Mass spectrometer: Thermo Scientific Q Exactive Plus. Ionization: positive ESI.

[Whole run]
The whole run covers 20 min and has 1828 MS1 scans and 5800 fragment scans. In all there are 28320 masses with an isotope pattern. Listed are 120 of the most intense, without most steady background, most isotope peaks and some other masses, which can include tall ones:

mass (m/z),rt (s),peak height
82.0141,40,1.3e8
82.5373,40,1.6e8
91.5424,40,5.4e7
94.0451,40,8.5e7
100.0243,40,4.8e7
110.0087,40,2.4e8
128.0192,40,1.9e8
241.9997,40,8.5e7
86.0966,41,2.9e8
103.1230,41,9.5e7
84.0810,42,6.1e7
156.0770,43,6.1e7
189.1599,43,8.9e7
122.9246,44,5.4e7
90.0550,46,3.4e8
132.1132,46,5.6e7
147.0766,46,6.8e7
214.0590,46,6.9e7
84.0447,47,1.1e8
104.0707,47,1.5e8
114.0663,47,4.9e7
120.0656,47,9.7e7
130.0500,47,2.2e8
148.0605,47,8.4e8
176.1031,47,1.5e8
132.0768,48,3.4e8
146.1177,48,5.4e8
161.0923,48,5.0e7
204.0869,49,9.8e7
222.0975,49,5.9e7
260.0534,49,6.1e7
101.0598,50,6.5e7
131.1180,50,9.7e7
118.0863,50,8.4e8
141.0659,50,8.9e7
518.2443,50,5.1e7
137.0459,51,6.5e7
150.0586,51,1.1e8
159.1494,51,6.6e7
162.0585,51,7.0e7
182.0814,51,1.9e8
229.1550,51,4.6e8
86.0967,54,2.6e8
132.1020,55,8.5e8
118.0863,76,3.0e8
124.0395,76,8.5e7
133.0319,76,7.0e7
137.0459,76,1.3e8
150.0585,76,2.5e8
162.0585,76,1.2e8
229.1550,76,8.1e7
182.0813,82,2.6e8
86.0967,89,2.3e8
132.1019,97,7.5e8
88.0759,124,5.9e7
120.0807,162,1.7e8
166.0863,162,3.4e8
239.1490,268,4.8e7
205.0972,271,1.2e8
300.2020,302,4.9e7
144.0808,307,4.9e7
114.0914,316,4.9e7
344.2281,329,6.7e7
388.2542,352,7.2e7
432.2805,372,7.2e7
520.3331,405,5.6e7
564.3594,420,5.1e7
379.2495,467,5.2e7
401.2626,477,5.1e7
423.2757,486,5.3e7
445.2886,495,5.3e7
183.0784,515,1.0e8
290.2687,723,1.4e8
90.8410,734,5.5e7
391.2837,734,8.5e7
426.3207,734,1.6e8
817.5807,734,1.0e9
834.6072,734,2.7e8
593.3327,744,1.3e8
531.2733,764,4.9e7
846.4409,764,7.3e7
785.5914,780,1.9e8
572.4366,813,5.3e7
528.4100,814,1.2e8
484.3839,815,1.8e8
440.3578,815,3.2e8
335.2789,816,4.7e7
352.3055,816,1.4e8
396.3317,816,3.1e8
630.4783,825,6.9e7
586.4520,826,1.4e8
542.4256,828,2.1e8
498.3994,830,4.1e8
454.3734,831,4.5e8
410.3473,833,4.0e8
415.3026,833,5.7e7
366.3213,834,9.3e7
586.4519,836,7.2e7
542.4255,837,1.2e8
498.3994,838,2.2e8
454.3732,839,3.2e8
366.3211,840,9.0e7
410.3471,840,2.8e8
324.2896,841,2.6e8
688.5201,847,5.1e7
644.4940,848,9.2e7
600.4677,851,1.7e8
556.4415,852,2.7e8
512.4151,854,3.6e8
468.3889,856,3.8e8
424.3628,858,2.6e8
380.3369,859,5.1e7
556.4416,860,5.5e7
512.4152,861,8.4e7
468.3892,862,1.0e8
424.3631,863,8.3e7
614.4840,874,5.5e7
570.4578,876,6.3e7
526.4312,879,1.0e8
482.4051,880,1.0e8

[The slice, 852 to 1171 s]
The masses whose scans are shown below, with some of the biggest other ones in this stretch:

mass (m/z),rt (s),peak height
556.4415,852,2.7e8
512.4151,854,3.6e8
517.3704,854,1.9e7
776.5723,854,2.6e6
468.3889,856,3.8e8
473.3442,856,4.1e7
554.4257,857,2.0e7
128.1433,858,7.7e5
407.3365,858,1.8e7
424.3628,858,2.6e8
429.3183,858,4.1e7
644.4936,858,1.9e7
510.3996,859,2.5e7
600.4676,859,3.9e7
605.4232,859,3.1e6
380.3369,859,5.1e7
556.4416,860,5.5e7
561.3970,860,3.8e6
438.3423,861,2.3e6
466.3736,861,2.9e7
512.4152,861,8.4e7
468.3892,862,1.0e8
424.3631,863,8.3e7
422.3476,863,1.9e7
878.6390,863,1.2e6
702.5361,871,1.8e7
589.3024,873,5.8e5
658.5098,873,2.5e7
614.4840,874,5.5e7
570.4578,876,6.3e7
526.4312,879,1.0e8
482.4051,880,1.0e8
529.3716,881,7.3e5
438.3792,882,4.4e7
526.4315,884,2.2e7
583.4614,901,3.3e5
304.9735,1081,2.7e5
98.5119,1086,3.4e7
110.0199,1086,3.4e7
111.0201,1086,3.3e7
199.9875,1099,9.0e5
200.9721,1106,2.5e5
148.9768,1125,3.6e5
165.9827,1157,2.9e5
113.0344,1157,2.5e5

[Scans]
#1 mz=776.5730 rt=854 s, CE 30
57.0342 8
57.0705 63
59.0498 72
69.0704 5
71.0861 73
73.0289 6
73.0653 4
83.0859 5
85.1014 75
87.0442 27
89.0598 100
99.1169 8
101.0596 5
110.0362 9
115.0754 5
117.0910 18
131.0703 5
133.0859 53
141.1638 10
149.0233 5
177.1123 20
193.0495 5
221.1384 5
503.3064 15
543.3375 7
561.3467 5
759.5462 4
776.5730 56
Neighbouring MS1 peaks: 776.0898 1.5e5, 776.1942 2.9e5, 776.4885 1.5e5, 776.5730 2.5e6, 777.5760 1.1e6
Likely formula C38H78O14 ([M+NH4]+, ion C38H82NO14+). Likely class: Organooxygen compounds. This scan alone may not settle the call.
Chance of each structure for C38H78O14 [M+NH4]+: CCCCCCCCCCCCOCCOCCOCCOCCOCCOCCOCCOCCOCCOCCOCCOCCOCCO, p=38%; none of these, p=62%
Peaks: 776.5730 precursor; 759.5462 C38H79O14+ (NH3 lost); 561.3467 C25H53O13+; 503.3064 C22H47O12+; 221.1384 C10H21O5+; 193.0495 C10H9O4+; 177.1123 C8H17O4+; 149.0233 C8H5O3+; 141.1638 C10H21+; 131.0703 C6H11O3+; 117.0910 C6H13O2+; 115.0754 C6H11O2+; 101.0596 C5H9O2+; 99.1169 C7H15+; 89.0598 C4H9O2+; 87.0442 C4H7O2+; 85.1014 C6H13+; 83.0859 C6H11+; 73.0653 C4H9O+; 73.0289 C3H5O2+; 71.0861 C5H11+; 69.0704 C5H9+; 59.0498 C3H7O+; 57.0705 C4H9+; 57.0342 C3H5O+

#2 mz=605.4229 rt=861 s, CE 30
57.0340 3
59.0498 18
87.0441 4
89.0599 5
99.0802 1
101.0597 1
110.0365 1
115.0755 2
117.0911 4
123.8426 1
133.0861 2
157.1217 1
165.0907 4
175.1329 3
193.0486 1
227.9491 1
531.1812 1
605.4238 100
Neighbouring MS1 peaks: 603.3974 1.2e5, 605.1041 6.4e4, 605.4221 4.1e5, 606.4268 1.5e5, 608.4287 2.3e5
Tentative composition C30H62NaO10+.
Chance of each structure for C30H62O10 [M+Na]+: CC(O)COC(C)COC(C)COC(C)COC(C)COC(C)COC(C)COC(C)COC(C)COC(C)C (in silico), p=9%; CCCOC(C)COC(C)COC(C)COC(C)COC(C)COC(C)COC(C)COC(C)COC(C)CO (in silico), p=3%; none of these, p=88%
Peaks: 605.4238 precursor; 175.1329 C9H19O3+; 165.0907 C10H13O2+; 157.1217 C9H17O2+; 117.0911 C6H13O2+; 115.0755 C6H11O2+; 101.0597 C5H9O2+; 99.0802 C6H11O+; 89.0599 C4H9O2+; 87.0441 C4H7O2+; 59.0498 C3H7O+; 57.0340 C3H5O+

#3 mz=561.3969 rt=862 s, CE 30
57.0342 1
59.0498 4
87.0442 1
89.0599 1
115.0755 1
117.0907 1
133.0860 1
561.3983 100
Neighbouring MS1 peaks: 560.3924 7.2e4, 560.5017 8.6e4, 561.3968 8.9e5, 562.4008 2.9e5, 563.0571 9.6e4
[M+Na]+ of C28H58O9; a weak lead is CCCCCCCCCCOCC(C)OCC(C)OCCOCCOCCOCCOCCOCCO or something close to it. Likely class: Organooxygen compounds. Another ion of the same compound would help confirm this.
Peaks: 561.3983 precursor; 117.0907 C6H13O2+; 115.0755 C6H11O2+; 89.0599 C4H9O2+; 87.0442 C4H7O2+; 59.0498 C3H7O+; 57.0342 C3H5O+

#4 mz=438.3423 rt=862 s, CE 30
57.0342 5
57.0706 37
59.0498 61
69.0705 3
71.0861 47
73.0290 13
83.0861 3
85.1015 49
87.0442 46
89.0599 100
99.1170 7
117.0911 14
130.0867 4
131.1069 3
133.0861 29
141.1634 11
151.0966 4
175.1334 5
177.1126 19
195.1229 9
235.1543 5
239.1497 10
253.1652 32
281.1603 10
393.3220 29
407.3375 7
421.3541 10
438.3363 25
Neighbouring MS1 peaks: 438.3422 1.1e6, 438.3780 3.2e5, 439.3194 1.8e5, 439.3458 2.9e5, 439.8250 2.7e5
Likely formula C22H44O7 ([M+NH4]+, ion C22H48NO7+).
Peaks: 393.3220 C21H45O6+ (CH3NO lost); 281.1603 C12H25O7+; 253.1652 C11H25O6+; 239.1497 C10H23O6+; 235.1543 C11H23O5+; 195.1229 C8H19O5+; 177.1126 C8H17O4+; 175.1334 C9H19O3+; 141.1634 C10H21+; 117.0911 C6H13O2+; 99.1170 C7H15+; 89.0599 C4H9O2+; 87.0442 C4H7O2+; 85.1015 C6H13+; 73.0290 C3H5O2+; 71.0861 C5H11+; 59.0498 C3H7O+; 57.0706 C4H9+; 57.0342 C3H5O+

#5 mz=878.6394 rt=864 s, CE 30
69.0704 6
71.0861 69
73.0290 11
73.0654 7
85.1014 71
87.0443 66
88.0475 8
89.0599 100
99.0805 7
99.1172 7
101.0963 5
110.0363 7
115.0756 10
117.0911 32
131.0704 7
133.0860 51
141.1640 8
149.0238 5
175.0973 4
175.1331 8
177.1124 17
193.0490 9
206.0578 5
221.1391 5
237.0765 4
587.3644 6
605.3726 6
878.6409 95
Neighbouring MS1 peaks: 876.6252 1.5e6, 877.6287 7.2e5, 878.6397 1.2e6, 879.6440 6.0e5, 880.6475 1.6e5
[M+NH4]+ of C43H88O16; a weak lead is CCCCCCCCCCCCCOCCOCCOCCOCCOCCOCCOCCOCCOCCOCCOCCOCCOCCOCCOCCO or something close to it. Likely class: Organooxygen compounds.
Chance of each structure for C43H88O16 [M+NH4]+: CCCCCCCCCCCCCOCCOCCOCCOCCOCCOCCOCCOCCOCCOCCOCCOCCOCCOCCOCCO, p=14%; none of these, p=86%
Peaks: 878.6409 precursor; 605.3726 C27H57O14+; 221.1391 C10H21O5+; 193.0490 C10H9O4+; 177.1124 C8H17O4+; 175.1331 C9H19O3+; 175.0973 C8H15O4+; 149.0238 C8H5O3+; 141.1640 C10H21+; 131.0704 C6H11O3+; 117.0911 C6H13O2+; 115.0756 C6H11O2+; 101.0963 C6H13O+; 99.1172 C7H15+; 99.0805 C6H11O+; 89.0599 C4H9O2+; 87.0443 C4H7O2+; 85.1014 C6H13+; 73.0654 C4H9O+; 73.0290 C3H5O2+; 71.0861 C5H11+; 69.0704 C5H9+

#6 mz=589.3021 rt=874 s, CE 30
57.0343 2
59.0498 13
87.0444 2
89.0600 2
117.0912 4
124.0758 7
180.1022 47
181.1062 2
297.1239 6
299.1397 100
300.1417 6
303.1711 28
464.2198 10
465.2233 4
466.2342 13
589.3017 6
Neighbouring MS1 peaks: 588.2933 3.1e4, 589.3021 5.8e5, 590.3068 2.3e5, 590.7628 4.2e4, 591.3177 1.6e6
[M+H]+ of C33H40N4O6; a weak lead is C=CC1=C(C)C(Cc2[nH]c(Cc3[nH]c(C=C4NC(=O)C(C)=C4CC)c(C)c3CCC(=O)O)c(CCC(=O)O)c2C)NC1=O or something close to it. Likely class: Tetrapyrroles and derivatives.
Peaks: 589.3017 precursor; 466.2342 C26H32N3O5+; 303.1711 C17H23N2O3+; 299.1397 C17H19N2O3+; 297.1239 C17H17N2O3+; 180.1022 C10H14NO2+; 124.0758 C7H10NO+; 59.0498 C3H7O+

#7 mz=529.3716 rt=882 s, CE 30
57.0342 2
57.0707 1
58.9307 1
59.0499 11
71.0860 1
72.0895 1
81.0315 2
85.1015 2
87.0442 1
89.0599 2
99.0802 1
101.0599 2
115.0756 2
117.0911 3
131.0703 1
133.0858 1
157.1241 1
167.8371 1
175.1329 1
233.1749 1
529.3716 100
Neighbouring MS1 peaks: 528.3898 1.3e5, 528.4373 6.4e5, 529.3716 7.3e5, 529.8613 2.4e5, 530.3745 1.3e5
Low-mass fragments fit 131.0703 C6H11O3+, 117.0911 C6H13O2+, 115.0756 C6H11O2+, 101.0599 C5H9O2+, 89.0599 C4H9O2+, 87.0442 C4H7O2+, 85.1015 C6H13+, 71.0860 C5H11+, 59.0499 C3H7O+, 57.0707 C4H9+, 57.0342 C3H5O+. Ranked ion formulas (unconfirmed): C29H53O8+, score 0.16.

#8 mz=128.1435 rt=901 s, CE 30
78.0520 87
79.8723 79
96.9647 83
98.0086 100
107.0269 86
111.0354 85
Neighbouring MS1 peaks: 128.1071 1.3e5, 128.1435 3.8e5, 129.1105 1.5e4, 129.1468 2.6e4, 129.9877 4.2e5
Tentative composition C8H18N+. Much of the strong signal is not assigned to this ion.

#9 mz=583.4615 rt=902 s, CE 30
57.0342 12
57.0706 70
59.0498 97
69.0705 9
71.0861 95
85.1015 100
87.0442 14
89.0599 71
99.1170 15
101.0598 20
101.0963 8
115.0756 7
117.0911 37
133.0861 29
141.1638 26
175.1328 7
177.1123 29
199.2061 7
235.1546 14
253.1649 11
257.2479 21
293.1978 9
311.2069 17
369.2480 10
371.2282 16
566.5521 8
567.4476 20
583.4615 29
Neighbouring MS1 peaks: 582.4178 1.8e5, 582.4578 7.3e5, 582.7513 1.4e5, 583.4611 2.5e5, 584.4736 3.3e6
Likely formula C30H60O9 ([M+NH4]+, ion C30H64NO9+). The selected precursor is its M+1 isotope peak. The spectrum may be mixed.

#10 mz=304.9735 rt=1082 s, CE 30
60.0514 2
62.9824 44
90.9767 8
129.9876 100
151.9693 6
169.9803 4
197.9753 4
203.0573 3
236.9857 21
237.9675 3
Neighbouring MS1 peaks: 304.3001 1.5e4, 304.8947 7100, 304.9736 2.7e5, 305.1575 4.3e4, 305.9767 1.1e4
Reads as inorganic or metal-containing ion.

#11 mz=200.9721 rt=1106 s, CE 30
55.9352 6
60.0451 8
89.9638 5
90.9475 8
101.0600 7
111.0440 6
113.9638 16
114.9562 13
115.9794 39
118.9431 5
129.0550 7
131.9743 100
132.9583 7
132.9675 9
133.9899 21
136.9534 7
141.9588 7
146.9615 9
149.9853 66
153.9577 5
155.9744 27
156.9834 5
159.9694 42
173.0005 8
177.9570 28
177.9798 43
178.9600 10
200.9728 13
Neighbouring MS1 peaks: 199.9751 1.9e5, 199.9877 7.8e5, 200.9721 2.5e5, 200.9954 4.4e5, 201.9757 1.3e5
Reads as inorganic or metal-containing ion. The spectrum may be mixed.

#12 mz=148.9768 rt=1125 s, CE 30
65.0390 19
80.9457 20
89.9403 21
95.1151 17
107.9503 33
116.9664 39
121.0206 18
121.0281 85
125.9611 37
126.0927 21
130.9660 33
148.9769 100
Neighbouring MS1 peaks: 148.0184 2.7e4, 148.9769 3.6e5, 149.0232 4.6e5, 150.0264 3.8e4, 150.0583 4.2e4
Reads as inorganic or metal-containing ion. The spectrum may be mixed.

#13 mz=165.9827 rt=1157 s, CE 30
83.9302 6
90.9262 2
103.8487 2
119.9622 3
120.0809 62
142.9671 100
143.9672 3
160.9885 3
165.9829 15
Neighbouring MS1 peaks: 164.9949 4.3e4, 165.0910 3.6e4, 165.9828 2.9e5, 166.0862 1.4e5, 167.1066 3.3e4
Reads as inorganic or metal-containing ion.

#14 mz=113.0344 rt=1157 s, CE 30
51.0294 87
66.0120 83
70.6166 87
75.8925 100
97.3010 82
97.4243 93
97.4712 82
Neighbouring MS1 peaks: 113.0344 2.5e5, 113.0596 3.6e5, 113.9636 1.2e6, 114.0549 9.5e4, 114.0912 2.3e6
Tentative composition C4H5N2O2+. Much of the strong signal is not assigned to this ion. The spectrum may be mixed.

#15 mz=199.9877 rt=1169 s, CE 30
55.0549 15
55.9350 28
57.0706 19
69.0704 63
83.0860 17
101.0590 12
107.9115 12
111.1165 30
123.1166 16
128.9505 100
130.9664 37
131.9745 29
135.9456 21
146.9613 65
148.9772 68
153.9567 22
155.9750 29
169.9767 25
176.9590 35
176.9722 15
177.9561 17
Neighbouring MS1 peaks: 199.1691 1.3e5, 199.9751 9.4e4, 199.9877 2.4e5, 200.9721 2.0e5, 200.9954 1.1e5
Reads as inorganic or metal-containing ion.

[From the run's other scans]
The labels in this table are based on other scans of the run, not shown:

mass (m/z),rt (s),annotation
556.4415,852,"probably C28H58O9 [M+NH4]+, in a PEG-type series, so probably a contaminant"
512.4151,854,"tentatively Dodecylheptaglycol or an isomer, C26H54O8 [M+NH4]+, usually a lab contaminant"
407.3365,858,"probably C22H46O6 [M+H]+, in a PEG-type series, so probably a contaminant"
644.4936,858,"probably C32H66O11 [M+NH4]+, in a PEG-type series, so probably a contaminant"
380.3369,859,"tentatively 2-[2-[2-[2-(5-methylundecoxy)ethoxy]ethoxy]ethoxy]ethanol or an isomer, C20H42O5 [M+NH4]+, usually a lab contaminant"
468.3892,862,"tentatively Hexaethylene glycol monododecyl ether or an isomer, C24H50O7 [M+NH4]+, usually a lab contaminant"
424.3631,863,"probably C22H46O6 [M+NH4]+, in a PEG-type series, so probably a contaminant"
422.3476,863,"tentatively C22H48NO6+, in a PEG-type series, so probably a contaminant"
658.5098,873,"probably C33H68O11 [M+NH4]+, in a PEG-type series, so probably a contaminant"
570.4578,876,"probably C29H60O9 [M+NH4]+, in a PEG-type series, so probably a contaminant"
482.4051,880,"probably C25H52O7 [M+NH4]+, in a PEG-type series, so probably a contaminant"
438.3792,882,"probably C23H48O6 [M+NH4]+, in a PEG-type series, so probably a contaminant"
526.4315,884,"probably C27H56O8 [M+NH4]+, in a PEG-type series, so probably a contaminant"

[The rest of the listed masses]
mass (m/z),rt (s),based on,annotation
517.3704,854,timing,"probably [M+Na]+ of the molecule that gives 512.4151 (tentatively Dodecylheptaglycol or an isomer), usually a lab contaminant"
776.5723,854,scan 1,"probably C38H78O14 [M+NH4]+, in a PEG-type series, so probably a contaminant"
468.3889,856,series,"likely an ethoxylated polymer, in a series with steps of C2H4O"
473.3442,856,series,"likely an ethoxylated polymer, in a series with steps of C2H4O"
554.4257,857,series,"likely an ethoxylated polymer, in a series with steps of C2H4O"
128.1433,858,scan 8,tentatively C8H18N+ (the spectrum may be mixed)
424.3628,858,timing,"probably [M+NH4]+ of the molecule that gives 407.3365 (C22H46O6), in a PEG-type series, so probably a contaminant"
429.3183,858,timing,"probably [M+Na]+ of the molecule that gives 407.3365 (C22H46O6), in a PEG-type series, so probably a contaminant"
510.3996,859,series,"likely an ethoxylated polymer, in a series with steps of C2H4O"
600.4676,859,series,"likely an ethoxylated polymer, in a series with steps of C2H4O"
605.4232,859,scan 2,"tentatively C30H62NaO10+, in a PEG-type series, so probably a contaminant"
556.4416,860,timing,"probably [M+NH4]+ of the molecule that gives 561.3970 (tentatively CCCCCCCCCCOCC(C)OCC(C)OCCOCCOCCOCCOCCOCCO or an isomer), usually a lab contaminant"
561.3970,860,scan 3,"tentatively CCCCCCCCCCOCC(C)OCC(C)OCCOCCOCCOCCOCCOCCO or an isomer, C28H58O9 [M+Na]+, usually a lab contaminant"
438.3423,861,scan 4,probably C22H44O7 [M+NH4]+
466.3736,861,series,"likely an ethoxylated polymer, in a series with steps of C2H4O"
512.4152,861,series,"likely an ethoxylated polymer, in a series with steps of C2H4O"
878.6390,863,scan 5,"tentatively CCCCCCCCCCCCCOCCOCCOCCOCCOCCOCCOCCOCCOCCOCCOCCOCCOCCOCCOCCO or an isomer, C43H88O16 [M+NH4]+, usually a lab contaminant"
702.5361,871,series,"likely an ethoxylated polymer, in a series with steps of C2H4O"
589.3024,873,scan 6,"tentatively C=CC1=C(C)C(Cc2[nH]c(Cc3[nH]c(C=C4NC(=O)C(C)=C4CC)c(C)c3CCC(=O)O)c(CCC(=O)O)c2C)NC1=O or an isomer, C33H40N4O6 [M+H]+"
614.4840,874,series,"likely an ethoxylated polymer, in a series with steps of C2H4O"
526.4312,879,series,"likely an ethoxylated polymer, in a series with steps of C2H4O"
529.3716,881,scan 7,unlabelled
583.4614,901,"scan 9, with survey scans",probably an isotope peak of 582.4578
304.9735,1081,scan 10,probably an inorganic or metal-containing ion
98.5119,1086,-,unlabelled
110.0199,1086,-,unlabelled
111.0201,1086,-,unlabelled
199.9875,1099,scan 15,probably an inorganic or metal-containing ion
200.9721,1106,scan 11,probably an inorganic or metal-containing ion
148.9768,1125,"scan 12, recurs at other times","probably an inorganic or metal-containing ion (perhaps background, or a peak's tail)"
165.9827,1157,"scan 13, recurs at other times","probably an inorganic or metal-containing ion (perhaps background, or a peak's tail)"
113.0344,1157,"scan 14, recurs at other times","tentatively C4H5N2O2+ (the spectrum may be mixed) (perhaps background, or a peak's tail)"

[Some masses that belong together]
- At 854 s, 2 masses probably come from one molecule, tentatively Dodecylheptaglycol or an isomer (C26H54O8), usually a lab contaminant: 512.4151 [M+NH4]+ and 517.3704 [M+Na]+.
- At 858 s, 3 masses probably come from one molecule, C22H46O6, in a PEG-type series, so probably a contaminant: 407.3365 [M+H]+, 429.3183 [M+Na]+ and 424.3628 [M+NH4]+.
- At 860 s, 2 masses probably come from one molecule, tentatively CCCCCCCCCCOCC(C)OCC(C)OCCOCCOCCOCCOCCOCCO or an isomer (C28H58O9), usually a lab contaminant: 561.3970 [M+Na]+ and 556.4416 [M+NH4]+.